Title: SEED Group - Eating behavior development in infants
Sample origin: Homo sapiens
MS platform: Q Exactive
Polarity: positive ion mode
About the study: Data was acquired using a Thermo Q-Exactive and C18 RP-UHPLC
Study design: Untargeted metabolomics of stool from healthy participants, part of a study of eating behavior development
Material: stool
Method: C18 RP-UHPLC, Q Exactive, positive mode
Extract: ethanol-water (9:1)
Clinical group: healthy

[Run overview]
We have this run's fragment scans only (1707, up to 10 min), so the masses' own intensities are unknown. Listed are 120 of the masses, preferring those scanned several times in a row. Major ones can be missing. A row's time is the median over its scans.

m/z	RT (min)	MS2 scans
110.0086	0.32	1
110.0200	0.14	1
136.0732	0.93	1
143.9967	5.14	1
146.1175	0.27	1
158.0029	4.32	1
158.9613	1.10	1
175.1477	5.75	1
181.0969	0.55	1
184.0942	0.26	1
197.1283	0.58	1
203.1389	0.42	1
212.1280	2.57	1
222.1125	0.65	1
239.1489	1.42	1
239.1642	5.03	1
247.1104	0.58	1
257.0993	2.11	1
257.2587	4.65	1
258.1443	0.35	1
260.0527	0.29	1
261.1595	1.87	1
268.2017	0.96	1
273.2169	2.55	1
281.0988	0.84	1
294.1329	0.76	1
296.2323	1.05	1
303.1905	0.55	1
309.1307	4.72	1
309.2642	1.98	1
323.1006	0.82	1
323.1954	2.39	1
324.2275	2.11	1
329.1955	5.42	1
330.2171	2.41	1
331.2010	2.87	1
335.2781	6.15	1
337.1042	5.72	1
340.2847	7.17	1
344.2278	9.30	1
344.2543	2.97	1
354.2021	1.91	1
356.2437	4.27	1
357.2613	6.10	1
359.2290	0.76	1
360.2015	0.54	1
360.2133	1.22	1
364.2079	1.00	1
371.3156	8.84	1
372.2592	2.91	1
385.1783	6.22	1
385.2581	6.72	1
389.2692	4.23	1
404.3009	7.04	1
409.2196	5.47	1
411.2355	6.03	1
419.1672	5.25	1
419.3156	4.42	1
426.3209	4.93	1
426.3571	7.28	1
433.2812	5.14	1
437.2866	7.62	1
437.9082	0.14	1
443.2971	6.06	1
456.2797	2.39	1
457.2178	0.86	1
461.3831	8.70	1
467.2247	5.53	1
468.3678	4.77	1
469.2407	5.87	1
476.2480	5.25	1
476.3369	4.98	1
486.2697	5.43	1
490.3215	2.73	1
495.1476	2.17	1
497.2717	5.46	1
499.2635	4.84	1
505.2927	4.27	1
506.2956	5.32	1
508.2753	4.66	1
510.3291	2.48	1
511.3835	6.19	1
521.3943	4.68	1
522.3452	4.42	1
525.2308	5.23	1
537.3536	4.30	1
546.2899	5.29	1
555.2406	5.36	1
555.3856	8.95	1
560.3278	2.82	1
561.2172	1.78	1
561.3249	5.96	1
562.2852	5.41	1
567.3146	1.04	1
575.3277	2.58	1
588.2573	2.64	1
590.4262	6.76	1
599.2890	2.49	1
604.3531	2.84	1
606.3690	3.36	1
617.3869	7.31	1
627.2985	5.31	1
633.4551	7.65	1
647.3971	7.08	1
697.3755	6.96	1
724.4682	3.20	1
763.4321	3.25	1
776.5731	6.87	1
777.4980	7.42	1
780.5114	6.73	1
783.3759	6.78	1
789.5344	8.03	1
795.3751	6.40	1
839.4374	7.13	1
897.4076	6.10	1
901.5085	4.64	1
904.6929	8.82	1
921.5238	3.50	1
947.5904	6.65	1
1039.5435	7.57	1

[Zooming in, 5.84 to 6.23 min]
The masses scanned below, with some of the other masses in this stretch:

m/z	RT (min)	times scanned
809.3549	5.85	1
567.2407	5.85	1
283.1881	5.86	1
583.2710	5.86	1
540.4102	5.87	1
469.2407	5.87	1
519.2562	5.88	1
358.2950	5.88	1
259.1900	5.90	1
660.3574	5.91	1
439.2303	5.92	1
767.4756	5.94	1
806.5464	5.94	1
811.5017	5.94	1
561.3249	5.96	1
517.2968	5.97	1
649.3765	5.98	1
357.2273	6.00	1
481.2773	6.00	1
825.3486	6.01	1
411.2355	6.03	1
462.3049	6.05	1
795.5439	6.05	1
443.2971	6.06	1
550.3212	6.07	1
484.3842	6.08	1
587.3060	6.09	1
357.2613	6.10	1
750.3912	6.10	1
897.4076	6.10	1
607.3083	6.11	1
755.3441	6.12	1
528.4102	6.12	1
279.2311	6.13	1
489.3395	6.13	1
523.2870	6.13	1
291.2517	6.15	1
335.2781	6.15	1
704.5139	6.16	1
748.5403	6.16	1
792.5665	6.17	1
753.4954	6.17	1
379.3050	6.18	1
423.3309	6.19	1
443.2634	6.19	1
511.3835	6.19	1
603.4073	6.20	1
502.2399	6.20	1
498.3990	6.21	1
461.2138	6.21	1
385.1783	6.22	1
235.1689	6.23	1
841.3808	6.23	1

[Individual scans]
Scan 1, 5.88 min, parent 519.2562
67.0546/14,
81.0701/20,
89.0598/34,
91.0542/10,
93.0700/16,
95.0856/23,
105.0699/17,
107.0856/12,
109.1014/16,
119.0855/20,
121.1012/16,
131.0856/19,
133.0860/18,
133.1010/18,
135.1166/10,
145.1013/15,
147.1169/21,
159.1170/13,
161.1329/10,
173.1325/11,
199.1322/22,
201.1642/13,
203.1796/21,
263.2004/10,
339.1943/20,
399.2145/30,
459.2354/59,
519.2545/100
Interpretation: Ion C26H40NaO9+, likely [M+Na]+ of C26H40O9; structure open. (p = 0.98).
Peaks: 519.2545 C26H40NaO9+ precursor; 459.2354 C24H36NaO7+ (C2H4O2 lost); 399.2145 C22H32NaO5+ (C4H8O4 lost); 339.1943 C20H28NaO3+ (C6H12O6 lost); 263.2004 C17H27O2+; 203.1796 C15H23+; 201.1642 C15H21+; 199.1322 C11H19O3+; 173.1325 C13H17+; 161.1329 C12H17+; 159.1170 C12H15+; 147.1169 C11H15+; 145.1013 C11H13+; 135.1166 C10H15+; 131.0856 C10H11+; 121.1012 C9H13+; 119.0855 C9H11+; 109.1014 C8H13+; 107.0856 C8H11+; 105.0699 C8H9+; 95.0856 C7H11+; 93.0700 C7H9+; 91.0542 C7H7+; 89.0598 C4H9O2+; 81.0701 C6H9+; 67.0546 C5H7+

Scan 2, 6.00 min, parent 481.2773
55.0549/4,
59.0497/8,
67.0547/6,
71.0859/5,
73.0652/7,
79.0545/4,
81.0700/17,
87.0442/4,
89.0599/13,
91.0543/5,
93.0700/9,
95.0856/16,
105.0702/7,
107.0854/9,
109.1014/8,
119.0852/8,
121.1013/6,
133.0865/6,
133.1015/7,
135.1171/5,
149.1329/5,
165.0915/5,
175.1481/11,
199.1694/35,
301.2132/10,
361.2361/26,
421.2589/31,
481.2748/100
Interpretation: Ion C24H42NaO8+, likely [M+Na]+ of C24H42O8; structure open. (p = 0.97).
Peaks: 481.2748 C24H42NaO8+ precursor; 421.2589 C24H37O6+; 301.2132 C18H30NaO2+ (C6H12O6 lost); 199.1694 C12H23O2+; 175.1481 C13H19+; 165.0915 C10H13O2+; 149.1329 C11H17+; 135.1171 C10H15+; 121.1013 C9H13+; 119.0852 C9H11+; 109.1014 C8H13+; 107.0854 C8H11+; 105.0702 C8H9+; 95.0856 C7H11+; 93.0700 C7H9+; 91.0543 C7H7+; 89.0599 C4H9O2+; 87.0442 C4H7O2+; 81.0700 C6H9+; 79.0545 C6H7+; 73.0652 C4H9O+; 71.0859 C5H11+; 67.0547 C5H7+; 59.0497 C3H7O+; 55.0549 C4H7+

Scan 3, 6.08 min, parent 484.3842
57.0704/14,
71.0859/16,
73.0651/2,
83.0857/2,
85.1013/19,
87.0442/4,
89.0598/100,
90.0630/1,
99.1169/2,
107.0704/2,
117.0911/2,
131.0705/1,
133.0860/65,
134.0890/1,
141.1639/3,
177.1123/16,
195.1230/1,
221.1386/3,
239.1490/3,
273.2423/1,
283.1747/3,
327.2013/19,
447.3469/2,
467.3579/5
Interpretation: [M+NH4]+ of C24H50O8; a weak lead is CCCCCCCCCCOCCOCCOCCOCCOCCOCCOCCO or something close to it. (p = 0.68). Likely class: Organooxygen compounds.
Peaks: 467.3579 C24H51O8+ (NH3 lost); 327.2013 C14H31O8+ (C10H23N lost); 177.1123 C8H17O4+; 89.0598 C4H9O2+; 85.1013 C6H13+; 71.0859 C5H11+; 57.0704 C4H9+

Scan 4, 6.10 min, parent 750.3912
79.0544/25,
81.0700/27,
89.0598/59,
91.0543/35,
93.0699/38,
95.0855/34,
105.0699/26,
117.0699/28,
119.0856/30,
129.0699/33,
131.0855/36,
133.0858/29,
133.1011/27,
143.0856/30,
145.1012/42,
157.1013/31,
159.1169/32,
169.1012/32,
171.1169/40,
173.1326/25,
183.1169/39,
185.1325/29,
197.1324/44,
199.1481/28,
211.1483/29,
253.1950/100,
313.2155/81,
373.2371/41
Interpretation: Tentative formulas, best first: C35H60NO16+, score 0.75. The first would be C35H56O16 as [M+NH4]+. If C35H60NO16+: fragment formulas: 373.2371 C23H33O4+, 313.2155 C21H29O2+, 253.1950 C19H25+, 211.1483 C16H19+, 199.1481 C15H19+, 197.1324 C15H17+, 185.1325 C14H17+, 183.1169 C14H15+, 173.1326 C13H17+, 171.1169 C13H15+, 169.1012 C13H13+, 159.1169 C12H15+, 157.1013 C12H13+, 145.1012 C11H13+, 143.0856 C11H11+, 131.0855 C10H11+, 129.0699 C10H9+, 119.0856 C9H11+, 117.0699 C9H9+, 105.0699 C8H9+, 95.0855 C7H11+, 93.0699 C7H9+, 91.0543 C7H7+, 89.0598 C4H9O2+, 81.0700 C6H9+, 79.0544 C6H7+.

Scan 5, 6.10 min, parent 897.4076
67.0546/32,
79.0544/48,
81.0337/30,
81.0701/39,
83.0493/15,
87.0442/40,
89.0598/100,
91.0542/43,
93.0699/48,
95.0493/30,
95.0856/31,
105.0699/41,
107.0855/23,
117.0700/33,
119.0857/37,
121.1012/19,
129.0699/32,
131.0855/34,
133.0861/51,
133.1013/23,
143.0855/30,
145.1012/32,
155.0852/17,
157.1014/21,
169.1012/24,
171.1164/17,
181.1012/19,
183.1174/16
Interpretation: Fragments with one fitting formula: 171.1164 C13H15+, 169.1012 C13H13+, 157.1014 C12H13+, 155.0852 C12H11+, 145.1012 C11H13+, 143.0855 C11H11+, 131.0855 C10H11+, 129.0699 C10H9+, 121.1012 C9H13+, 119.0857 C9H11+, 117.0700 C9H9+, 107.0855 C8H11+, 105.0699 C8H9+, 95.0856 C7H11+, 95.0493 C6H7O+, 93.0699 C7H9+, 91.0542 C7H7+, 89.0598 C4H9O2+, 87.0442 C4H7O2+, 83.0493 C5H7O+, 81.0701 C6H9+, 81.0337 C5H5O+, 79.0544 C6H7+, 67.0546 C5H7+.

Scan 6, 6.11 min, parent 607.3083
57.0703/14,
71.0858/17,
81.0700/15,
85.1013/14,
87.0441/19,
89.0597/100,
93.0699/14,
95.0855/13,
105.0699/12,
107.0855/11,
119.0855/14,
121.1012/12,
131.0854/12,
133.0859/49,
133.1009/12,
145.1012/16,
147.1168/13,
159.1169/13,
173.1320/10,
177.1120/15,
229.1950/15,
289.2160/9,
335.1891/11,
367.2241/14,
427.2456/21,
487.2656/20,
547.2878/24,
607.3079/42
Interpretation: Tentative composition C30H48NaO11+. Another ion of the same compound would help confirm this. (p = 0.74).
Peaks: 607.3079 C30H48NaO11+ precursor; 547.2878 C28H44NaO9+ (C2H4O2 lost); 487.2656 C26H40NaO7+ (C4H8O4 lost); 427.2456 C24H36NaO5+ (C6H12O6 lost); 367.2241 C22H32NaO3+; 289.2160 C19H29O2+; 229.1950 C17H25+; 177.1120 C8H17O4+; 173.1320 C13H17+; 159.1169 C12H15+; 147.1168 C11H15+; 145.1012 C11H13+; 131.0854 C10H11+; 121.1012 C9H13+; 119.0855 C9H11+; 107.0855 C8H11+; 105.0699 C8H9+; 95.0855 C7H11+; 93.0699 C7H9+; 89.0597 C4H9O2+; 87.0441 C4H7O2+; 85.1013 C6H13+; 81.0700 C6H9+; 71.0858 C5H11+; 57.0703 C4H9+

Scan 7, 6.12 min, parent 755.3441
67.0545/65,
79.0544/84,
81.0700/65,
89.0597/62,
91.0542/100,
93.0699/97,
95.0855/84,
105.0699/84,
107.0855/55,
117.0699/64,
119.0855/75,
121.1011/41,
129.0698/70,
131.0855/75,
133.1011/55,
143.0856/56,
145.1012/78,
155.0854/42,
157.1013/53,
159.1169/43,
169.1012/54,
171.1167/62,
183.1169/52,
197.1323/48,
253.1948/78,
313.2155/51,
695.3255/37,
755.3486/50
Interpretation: Tentative composition C35H56NaO16+. The call may need more than this one scan. (p = 0.52).
Peaks: 755.3486 C35H56NaO16+ precursor; 695.3255 C33H52NaO14+ (C2H4O2 lost); 313.2155 C21H29O2+; 253.1948 C19H25+; 197.1323 C15H17+; 183.1169 C14H15+; 171.1167 C13H15+; 169.1012 C13H13+; 159.1169 C12H15+; 157.1013 C12H13+; 155.0854 C12H11+; 145.1012 C11H13+; 143.0856 C11H11+; 131.0855 C10H11+; 129.0698 C10H9+; 121.1011 C9H13+; 119.0855 C9H11+; 117.0699 C9H9+; 107.0855 C8H11+; 105.0699 C8H9+; 95.0855 C7H11+; 93.0699 C7H9+; 91.0542 C7H7+; 89.0597 C4H9O2+; 81.0700 C6H9+; 79.0544 C6H7+; 67.0545 C5H7+

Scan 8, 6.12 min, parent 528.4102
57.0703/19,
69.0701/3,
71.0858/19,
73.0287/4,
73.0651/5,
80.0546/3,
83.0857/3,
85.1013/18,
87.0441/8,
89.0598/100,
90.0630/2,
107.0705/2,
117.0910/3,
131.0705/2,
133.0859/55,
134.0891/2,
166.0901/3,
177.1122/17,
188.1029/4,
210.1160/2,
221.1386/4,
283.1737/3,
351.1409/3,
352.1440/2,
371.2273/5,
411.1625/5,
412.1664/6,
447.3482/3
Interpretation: [M+NH4]+ of C26H54O9; a weak lead is CCCCCCCCCCOCCOCCOCCOCCOCCOCCOCCOCCO or something close to it. (p = 0.69). Likely class: Organooxygen compounds.
Peaks: 371.2273 C16H35O9+ (C10H23N lost); 177.1122 C8H17O4+; 89.0598 C4H9O2+; 87.0441 C4H7O2+; 85.1013 C6H13+; 73.0651 C4H9O+; 73.0287 C3H5O2+; 71.0858 C5H11+; 57.0703 C4H9+

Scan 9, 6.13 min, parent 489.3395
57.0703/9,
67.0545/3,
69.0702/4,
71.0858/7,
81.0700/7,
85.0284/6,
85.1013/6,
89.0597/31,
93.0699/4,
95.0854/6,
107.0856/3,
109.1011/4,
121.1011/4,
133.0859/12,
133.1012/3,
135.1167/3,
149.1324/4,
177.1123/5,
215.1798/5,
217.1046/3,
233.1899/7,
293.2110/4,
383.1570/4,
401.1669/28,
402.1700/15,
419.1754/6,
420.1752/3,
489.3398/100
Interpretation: Elutes with scan 3, and together they fit one molecule, C24H50O8, as [M+NH4]+ there and [M+Na]+ here. From this scan alone: Fragments with one fitting formula: 149.1324 C11H17+, 135.1167 C10H15+, 121.1011 C9H13+, 109.1011 C8H13+, 107.0856 C8H11+, 95.0854 C7H11+, 93.0699 C7H9+, 89.0597 C4H9O2+, 85.1013 C6H13+, 85.0284 C4H5O2+, 81.0700 C6H9+, 71.0858 C5H11+, 69.0702 C5H9+, 67.0545 C5H7+, 57.0703 C4H9+.

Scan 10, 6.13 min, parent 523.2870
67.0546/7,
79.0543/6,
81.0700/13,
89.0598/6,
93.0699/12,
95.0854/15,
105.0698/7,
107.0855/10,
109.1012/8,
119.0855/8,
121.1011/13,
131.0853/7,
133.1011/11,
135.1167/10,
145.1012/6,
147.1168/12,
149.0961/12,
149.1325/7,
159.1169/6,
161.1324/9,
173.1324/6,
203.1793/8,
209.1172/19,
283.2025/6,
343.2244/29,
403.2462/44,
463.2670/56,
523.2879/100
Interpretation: Ion C26H44NaO9+, likely [M+Na]+ of C26H44O9; structure open. (p = 0.88).
Peaks: 523.2879 C26H44NaO9+ precursor; 463.2670 C24H40NaO7+ (C2H4O2 lost); 343.2244 C20H32NaO3+ (C6H12O6 lost); 283.2025 C18H28NaO+; 209.1172 C12H17O3+; 203.1793 C15H23+; 173.1324 C13H17+; 161.1324 C12H17+; 159.1169 C12H15+; 149.1325 C11H17+; 149.0961 C10H13O+; 147.1168 C11H15+; 145.1012 C11H13+; 135.1167 C10H15+; 131.0853 C10H11+; 121.1011 C9H13+; 119.0855 C9H11+; 109.1012 C8H13+; 107.0855 C8H11+; 105.0698 C8H9+; 95.0854 C7H11+; 93.0699 C7H9+; 89.0598 C4H9O2+; 81.0700 C6H9+; 79.0543 C6H7+; 67.0546 C5H7+

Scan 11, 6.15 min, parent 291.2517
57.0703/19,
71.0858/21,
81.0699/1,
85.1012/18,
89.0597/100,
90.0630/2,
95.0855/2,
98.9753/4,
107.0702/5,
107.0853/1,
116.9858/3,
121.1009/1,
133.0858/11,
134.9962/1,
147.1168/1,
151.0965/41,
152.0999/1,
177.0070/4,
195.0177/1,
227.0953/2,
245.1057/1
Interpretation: [M+H]+ of C16H34O4; a weak lead is 2-[2-(2-decoxyethoxy)ethoxy]ethanol, CCCCCCCCCCOCCOCCOCCO or something close to it. (p = 0.70). Likely class: Organooxygen compounds.
Peaks: 151.0965 C6H15O4+ (C10H20 lost); 107.0702 C4H11O3+ (C12H24O lost); 85.1012 C6H13+; 71.0858 C5H11+; 57.0703 C4H9+

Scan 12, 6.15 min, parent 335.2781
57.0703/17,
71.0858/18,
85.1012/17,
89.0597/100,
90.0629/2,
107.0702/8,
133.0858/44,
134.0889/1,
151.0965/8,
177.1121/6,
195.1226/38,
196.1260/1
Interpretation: [M+H]+ of C18H38O5; a weak lead is 2-[2-[2-(2-decoxyethoxy)ethoxy]ethoxy]ethanol, CCCCCCCCCCOCCOCCOCCOCCO or something close to it. (p = 0.70). Likely class: Organooxygen compounds.
Peaks: 195.1226 C8H19O5+ (C10H20 lost); 151.0965 C6H15O4+ (C12H24O lost); 107.0702 C4H11O3+; 85.1012 C6H13+; 71.0858 C5H11+; 57.0703 C4H9+

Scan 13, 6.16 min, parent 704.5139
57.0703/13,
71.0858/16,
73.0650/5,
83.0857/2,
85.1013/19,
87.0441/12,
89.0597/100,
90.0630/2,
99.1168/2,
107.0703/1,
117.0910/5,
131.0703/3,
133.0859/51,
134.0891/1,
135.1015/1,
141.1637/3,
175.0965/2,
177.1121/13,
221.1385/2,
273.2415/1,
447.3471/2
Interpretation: [M+NH4]+ of C34H70O13; a weak lead is CCCCCCCCCCOCCOCCOCCOCCOCCOCCOCCOCCOCCOCCOCCOCCO or something close to it. (p = 0.58). Likely class: Organooxygen compounds.
Peaks: 177.1121 C8H17O4+; 117.0910 C6H13O2+; 89.0597 C4H9O2+; 87.0441 C4H7O2+; 85.1013 C6H13+; 73.0650 C4H9O+; 71.0858 C5H11+; 57.0703 C4H9+

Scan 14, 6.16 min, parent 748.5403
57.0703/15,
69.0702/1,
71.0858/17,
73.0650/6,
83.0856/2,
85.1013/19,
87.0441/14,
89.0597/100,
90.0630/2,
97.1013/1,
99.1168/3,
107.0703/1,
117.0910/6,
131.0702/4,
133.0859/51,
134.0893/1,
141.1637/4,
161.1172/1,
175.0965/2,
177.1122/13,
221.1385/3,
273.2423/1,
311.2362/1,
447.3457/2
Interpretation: [M+NH4]+ of C36H74O14; a weak lead is CCCCCCCCCCOCCOCCOCCOCCOCCOCCOCCOCCOCCOCCOCCOCCOCCO or something close to it. (p = 0.61).
Peaks: 177.1122 C8H17O4+; 117.0910 C6H13O2+; 89.0597 C4H9O2+; 87.0441 C4H7O2+; 85.1013 C6H13+; 73.0650 C4H9O+; 71.0858 C5H11+; 57.0703 C4H9+

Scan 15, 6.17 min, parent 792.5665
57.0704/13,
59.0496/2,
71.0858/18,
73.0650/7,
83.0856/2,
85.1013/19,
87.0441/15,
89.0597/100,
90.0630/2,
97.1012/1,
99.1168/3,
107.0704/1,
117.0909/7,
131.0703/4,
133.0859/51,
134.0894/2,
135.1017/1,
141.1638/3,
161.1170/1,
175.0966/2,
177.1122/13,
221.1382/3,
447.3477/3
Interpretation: [M+NH4]+ of C38H78O15; probably CCCCCCCCCCOCCOCCOCCOCCOCCOCCOCCOCCOCCOCCOCCOCCOCCOCCO or a near isomer. (p = 0.71). Likely class: Organooxygen compounds.
Peaks: 177.1122 C8H17O4+; 117.0909 C6H13O2+; 89.0597 C4H9O2+; 87.0441 C4H7O2+; 85.1013 C6H13+; 73.0650 C4H9O+; 71.0858 C5H11+; 57.0704 C4H9+

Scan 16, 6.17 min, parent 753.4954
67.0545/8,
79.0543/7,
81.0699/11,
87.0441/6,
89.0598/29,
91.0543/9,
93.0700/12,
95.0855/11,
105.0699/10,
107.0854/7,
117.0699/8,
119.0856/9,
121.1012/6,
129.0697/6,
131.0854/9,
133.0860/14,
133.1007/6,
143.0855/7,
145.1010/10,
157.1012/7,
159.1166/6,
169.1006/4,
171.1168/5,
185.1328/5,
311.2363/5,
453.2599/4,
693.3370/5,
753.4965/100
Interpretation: Appears at about the same time as scan 14, and the two masses fit one molecule, C36H74O14, as [M+NH4]+ there and [M+Na]+ here. [M+Na]+ of C36H74O14; a weak lead is CCCCCCCCCCOCCOCCOCCOCCOCCOCCOCCOCCOCCOCCOCCOCCOCCO or something close to it. (p = 0.55). Likely class: Organooxygen compounds. Another ion of the same compound would help confirm this.
Peaks: 753.4965 C36H74NaO14+ precursor; 311.2363 C22H31O+; 185.1328 C14H17+; 171.1168 C13H15+; 169.1006 C13H13+; 159.1166 C12H15+; 157.1012 C12H13+; 145.1010 C11H13+; 143.0855 C11H11+; 131.0854 C10H11+; 129.0697 C10H9+; 121.1012 C9H13+; 119.0856 C9H11+; 117.0699 C9H9+; 107.0854 C8H11+; 105.0699 C8H9+; 95.0855 C7H11+; 93.0700 C7H9+; 91.0543 C7H7+; 89.0598 C4H9O2+; 87.0441 C4H7O2+; 81.0699 C6H9+; 79.0543 C6H7+; 67.0545 C5H7+

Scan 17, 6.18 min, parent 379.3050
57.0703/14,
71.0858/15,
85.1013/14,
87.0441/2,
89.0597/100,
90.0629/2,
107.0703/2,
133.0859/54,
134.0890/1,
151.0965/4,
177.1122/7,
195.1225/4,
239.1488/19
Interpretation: [M+H]+ of C20H42O6; a weak lead is 2-[2-[2-[2-(2-decoxyethoxy)ethoxy]ethoxy]ethoxy]ethanol, CCCCCCCCCCOCCOCCOCCOCCOCCO or something close to it. (p = 0.63). Likely class: Organooxygen compounds.
Peaks: 239.1488 C10H23O6+ (C10H20 lost); 177.1122 C8H17O4+; 89.0597 C4H9O2+; 85.1013 C6H13+; 71.0858 C5H11+; 57.0703 C4H9+

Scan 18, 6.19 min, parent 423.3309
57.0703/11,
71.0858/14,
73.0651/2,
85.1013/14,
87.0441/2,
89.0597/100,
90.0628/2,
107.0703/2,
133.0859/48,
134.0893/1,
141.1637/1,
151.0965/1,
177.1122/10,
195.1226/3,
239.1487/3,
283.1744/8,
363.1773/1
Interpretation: [M+H]+ of C22H46O7; a weak lead is CCCCCCCCCCOCCOCCOCCOCCOCCOCCO or something close to it. (p = 0.60). Likely class: Organooxygen compounds.
Peaks: 283.1744 C12H27O7+ (C10H20 lost); 177.1122 C8H17O4+; 89.0597 C4H9O2+; 85.1013 C6H13+; 71.0858 C5H11+; 57.0703 C4H9+

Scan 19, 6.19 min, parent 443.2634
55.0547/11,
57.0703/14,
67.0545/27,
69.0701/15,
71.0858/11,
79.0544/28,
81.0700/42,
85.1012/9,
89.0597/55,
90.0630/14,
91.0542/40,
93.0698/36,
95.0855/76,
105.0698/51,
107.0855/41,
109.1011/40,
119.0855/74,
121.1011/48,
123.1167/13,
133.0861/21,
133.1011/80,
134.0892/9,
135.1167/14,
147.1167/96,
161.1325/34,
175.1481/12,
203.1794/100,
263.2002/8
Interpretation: Tentative composition C23H39O8+. (p = 0.56).
Structure candidates for C23H38O8 [M+H]+, most likely first: Cochliobolin E, CC(=O)OCC1C2C(COC3OC(CO)C(O)C(O)C3O)=C(C)C1(C)CCC2C(C)C: 11%; not listed: 89%
Peaks: 263.2002 C17H27O2+ (C6H12O6 lost); 203.1794 C15H23+; 175.1481 C13H19+; 161.1325 C12H17+; 147.1167 C11H15+; 135.1167 C10H15+; 123.1167 C9H15+; 121.1011 C9H13+; 119.0855 C9H11+; 109.1011 C8H13+; 107.0855 C8H11+; 105.0698 C8H9+; 95.0855 C7H11+; 93.0698 C7H9+; 91.0542 C7H7+; 89.0597 C4H9O2+; 85.1012 C6H13+; 81.0700 C6H9+; 79.0544 C6H7+; 71.0858 C5H11+; 69.0701 C5H9+; 67.0545 C5H7+; 57.0703 C4H9+; 55.0547 C4H7+

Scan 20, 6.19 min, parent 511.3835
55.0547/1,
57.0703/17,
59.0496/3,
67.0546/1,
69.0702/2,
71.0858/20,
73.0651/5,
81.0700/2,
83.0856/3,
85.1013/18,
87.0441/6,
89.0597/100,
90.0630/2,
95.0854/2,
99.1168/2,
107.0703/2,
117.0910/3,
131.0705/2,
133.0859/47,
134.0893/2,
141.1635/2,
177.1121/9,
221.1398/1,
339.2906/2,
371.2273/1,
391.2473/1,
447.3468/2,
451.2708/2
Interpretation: Appears at about the same time as scan 8, and together they fit one molecule, C26H54O9, as [M+NH4]+ there and [M+H]+ here. [M+H]+ of C26H54O9; a weak lead is CCCCCCCCCCOCCOCCOCCOCCOCCOCCOCCOCCO or something close to it. (p = 0.62). Likely class: Organooxygen compounds.
Peaks: 177.1121 C8H17O4+; 89.0597 C4H9O2+; 87.0441 C4H7O2+; 85.1013 C6H13+; 73.0651 C4H9O+; 71.0858 C5H11+; 57.0703 C4H9+

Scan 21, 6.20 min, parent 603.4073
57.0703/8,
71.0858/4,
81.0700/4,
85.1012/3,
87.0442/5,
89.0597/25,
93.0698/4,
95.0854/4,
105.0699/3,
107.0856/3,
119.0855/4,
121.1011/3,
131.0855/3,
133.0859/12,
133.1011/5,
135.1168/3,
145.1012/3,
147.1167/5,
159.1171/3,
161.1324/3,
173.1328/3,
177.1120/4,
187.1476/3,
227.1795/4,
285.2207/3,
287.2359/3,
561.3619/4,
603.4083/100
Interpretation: Tentative composition C32H59O10+. Another ion of the same compound would help confirm this. (p = 0.63).
Peaks: 603.4083 C32H59O10+ precursor; 561.3619 C29H53O10+ (C3H6 lost); 287.2359 C20H31O+; 285.2207 C20H29O+; 227.1795 C17H23+; 187.1476 C14H19+; 177.1120 C8H17O4+; 173.1328 C13H17+; 161.1324 C12H17+; 159.1171 C12H15+; 147.1167 C11H15+; 145.1012 C11H13+; 135.1168 C10H15+; 131.0855 C10H11+; 121.1011 C9H13+; 119.0855 C9H11+; 107.0856 C8H11+; 105.0699 C8H9+; 95.0854 C7H11+; 93.0698 C7H9+; 89.0597 C4H9O2+; 87.0442 C4H7O2+; 85.1012 C6H13+; 81.0700 C6H9+; 71.0858 C5H11+; 57.0703 C4H9+

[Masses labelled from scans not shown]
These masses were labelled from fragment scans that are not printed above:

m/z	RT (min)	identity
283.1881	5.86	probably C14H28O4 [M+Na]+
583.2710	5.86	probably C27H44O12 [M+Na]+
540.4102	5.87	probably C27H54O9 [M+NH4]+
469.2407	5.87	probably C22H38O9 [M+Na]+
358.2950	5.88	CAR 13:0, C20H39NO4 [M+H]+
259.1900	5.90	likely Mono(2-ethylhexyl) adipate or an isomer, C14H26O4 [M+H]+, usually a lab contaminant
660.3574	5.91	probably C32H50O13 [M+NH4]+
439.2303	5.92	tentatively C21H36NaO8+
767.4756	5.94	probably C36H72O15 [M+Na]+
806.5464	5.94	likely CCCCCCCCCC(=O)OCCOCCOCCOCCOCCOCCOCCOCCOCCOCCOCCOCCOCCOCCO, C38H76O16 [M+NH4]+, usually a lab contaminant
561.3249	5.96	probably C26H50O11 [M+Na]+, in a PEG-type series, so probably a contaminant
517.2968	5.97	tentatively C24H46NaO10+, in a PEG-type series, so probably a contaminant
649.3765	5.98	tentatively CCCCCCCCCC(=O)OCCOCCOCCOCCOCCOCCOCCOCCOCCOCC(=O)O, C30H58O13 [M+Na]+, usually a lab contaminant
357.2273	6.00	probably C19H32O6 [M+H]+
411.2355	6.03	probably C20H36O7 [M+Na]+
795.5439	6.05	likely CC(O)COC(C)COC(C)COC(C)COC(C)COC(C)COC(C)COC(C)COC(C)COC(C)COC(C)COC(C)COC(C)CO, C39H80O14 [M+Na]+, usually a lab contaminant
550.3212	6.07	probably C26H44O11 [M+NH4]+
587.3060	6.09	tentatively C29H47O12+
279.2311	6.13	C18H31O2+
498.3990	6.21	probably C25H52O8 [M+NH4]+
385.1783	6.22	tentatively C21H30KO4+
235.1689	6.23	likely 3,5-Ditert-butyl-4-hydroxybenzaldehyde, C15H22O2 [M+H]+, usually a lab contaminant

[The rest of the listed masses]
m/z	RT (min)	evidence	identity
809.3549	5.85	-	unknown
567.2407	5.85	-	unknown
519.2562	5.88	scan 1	probably C26H40O9 [M+Na]+
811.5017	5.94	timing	probably [M+Na]+ of the molecule that gives 806.5464 (C38H76O16), usually a lab contaminant
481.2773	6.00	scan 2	probably C24H42O8 [M+Na]+
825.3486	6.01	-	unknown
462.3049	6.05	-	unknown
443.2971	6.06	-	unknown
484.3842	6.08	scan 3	tentatively CCCCCCCCCCOCCOCCOCCOCCOCCOCCOCCO or an isomer, C24H50O8 [M+NH4]+, usually a lab contaminant
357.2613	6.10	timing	probably [M+Na]+ of the molecule that gives 335.2781 (C18H38O5), usually a lab contaminant
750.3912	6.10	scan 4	unknown
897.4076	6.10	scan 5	unknown
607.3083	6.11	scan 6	tentatively C30H48NaO11+
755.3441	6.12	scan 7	tentatively C35H56NaO16+
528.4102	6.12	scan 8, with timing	probably [M+NH4]+ of the molecule that gives 511.3835 (tentatively CCCCCCCCCCOCCOCCOCCOCCOCCOCCOCCOCCO or an isomer), usually a lab contaminant
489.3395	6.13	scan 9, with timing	probably [M+Na]+ of the molecule that gives 484.3842 (tentatively CCCCCCCCCCOCCOCCOCCOCCOCCOCCOCCO or an isomer), usually a lab contaminant
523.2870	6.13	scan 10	probably C26H44O9 [M+Na]+
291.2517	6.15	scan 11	tentatively 2-[2-(2-decoxyethoxy)ethoxy]ethanol or an isomer, C16H34O4 [M+H]+, usually a lab contaminant
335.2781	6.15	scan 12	tentatively 2-[2-[2-(2-decoxyethoxy)ethoxy]ethoxy]ethanol or an isomer, C18H38O5 [M+H]+, usually a lab contaminant
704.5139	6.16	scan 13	tentatively CCCCCCCCCCOCCOCCOCCOCCOCCOCCOCCOCCOCCOCCOCCOCCO or an isomer, C34H70O13 [M+NH4]+, usually a lab contaminant
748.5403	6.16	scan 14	tentatively CCCCCCCCCCOCCOCCOCCOCCOCCOCCOCCOCCOCCOCCOCCOCCOCCO or an isomer, C36H74O14 [M+NH4]+, usually a lab contaminant
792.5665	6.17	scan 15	likely CCCCCCCCCCOCCOCCOCCOCCOCCOCCOCCOCCOCCOCCOCCOCCOCCOCCO or an isomer, C38H78O15 [M+NH4]+, usually a lab contaminant
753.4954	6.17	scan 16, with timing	probably [M+Na]+ of the molecule that gives 748.5403 (C36H74O14), usually a lab contaminant
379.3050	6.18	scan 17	tentatively 2-[2-[2-[2-(2-decoxyethoxy)ethoxy]ethoxy]ethoxy]ethanol or an isomer, C20H42O6 [M+H]+, usually a lab contaminant
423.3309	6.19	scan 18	tentatively CCCCCCCCCCOCCOCCOCCOCCOCCOCCO or an isomer, C22H46O7 [M+H]+, usually a lab contaminant
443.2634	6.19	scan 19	tentatively C23H39O8+
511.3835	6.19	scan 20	tentatively CCCCCCCCCCOCCOCCOCCOCCOCCOCCOCCOCCO or an isomer, C26H54O9 [M+H]+, usually a lab contaminant
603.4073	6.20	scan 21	tentatively C32H59O10+
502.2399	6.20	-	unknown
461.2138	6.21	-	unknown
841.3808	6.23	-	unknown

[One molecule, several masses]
- At 5.94 min, 2 masses probably come from one molecule, likely CCCCCCCCCC(=O)OCCOCCOCCOCCOCCOCCOCCOCCOCCOCCOCCOCCOCCOCCO (C38H76O16), usually a lab contaminant: 806.5464 [M+NH4]+ and 811.5017 [M+Na]+.
- At 6.08 min, 2 masses probably come from one molecule, tentatively CCCCCCCCCCOCCOCCOCCOCCOCCOCCOCCO or an isomer (C24H50O8), usually a lab contaminant: 484.3842 [M+NH4]+ and 489.3395 [M+Na]+.
- At 6.15 min, 2 masses probably come from one molecule, tentatively 2-[2-[2-(2-decoxyethoxy)ethoxy]ethoxy]ethanol or an isomer (C18H38O5), usually a lab contaminant: 335.2781 [M+H]+ and 357.2613 [M+Na]+.
- At 6.16 min, 2 masses probably come from one molecule, tentatively CCCCCCCCCCOCCOCCOCCOCCOCCOCCOCCOCCOCCOCCOCCOCCOCCO or an isomer (C36H74O14), usually a lab contaminant: 748.5403 [M+NH4]+ and 753.4954 [M+Na]+.
- At 6.19 min, 2 masses probably come from one molecule, tentatively CCCCCCCCCCOCCOCCOCCOCCOCCOCCOCCOCCO or an isomer (C26H54O9), usually a lab contaminant: 511.3835 [M+H]+ and 528.4102 [M+NH4]+.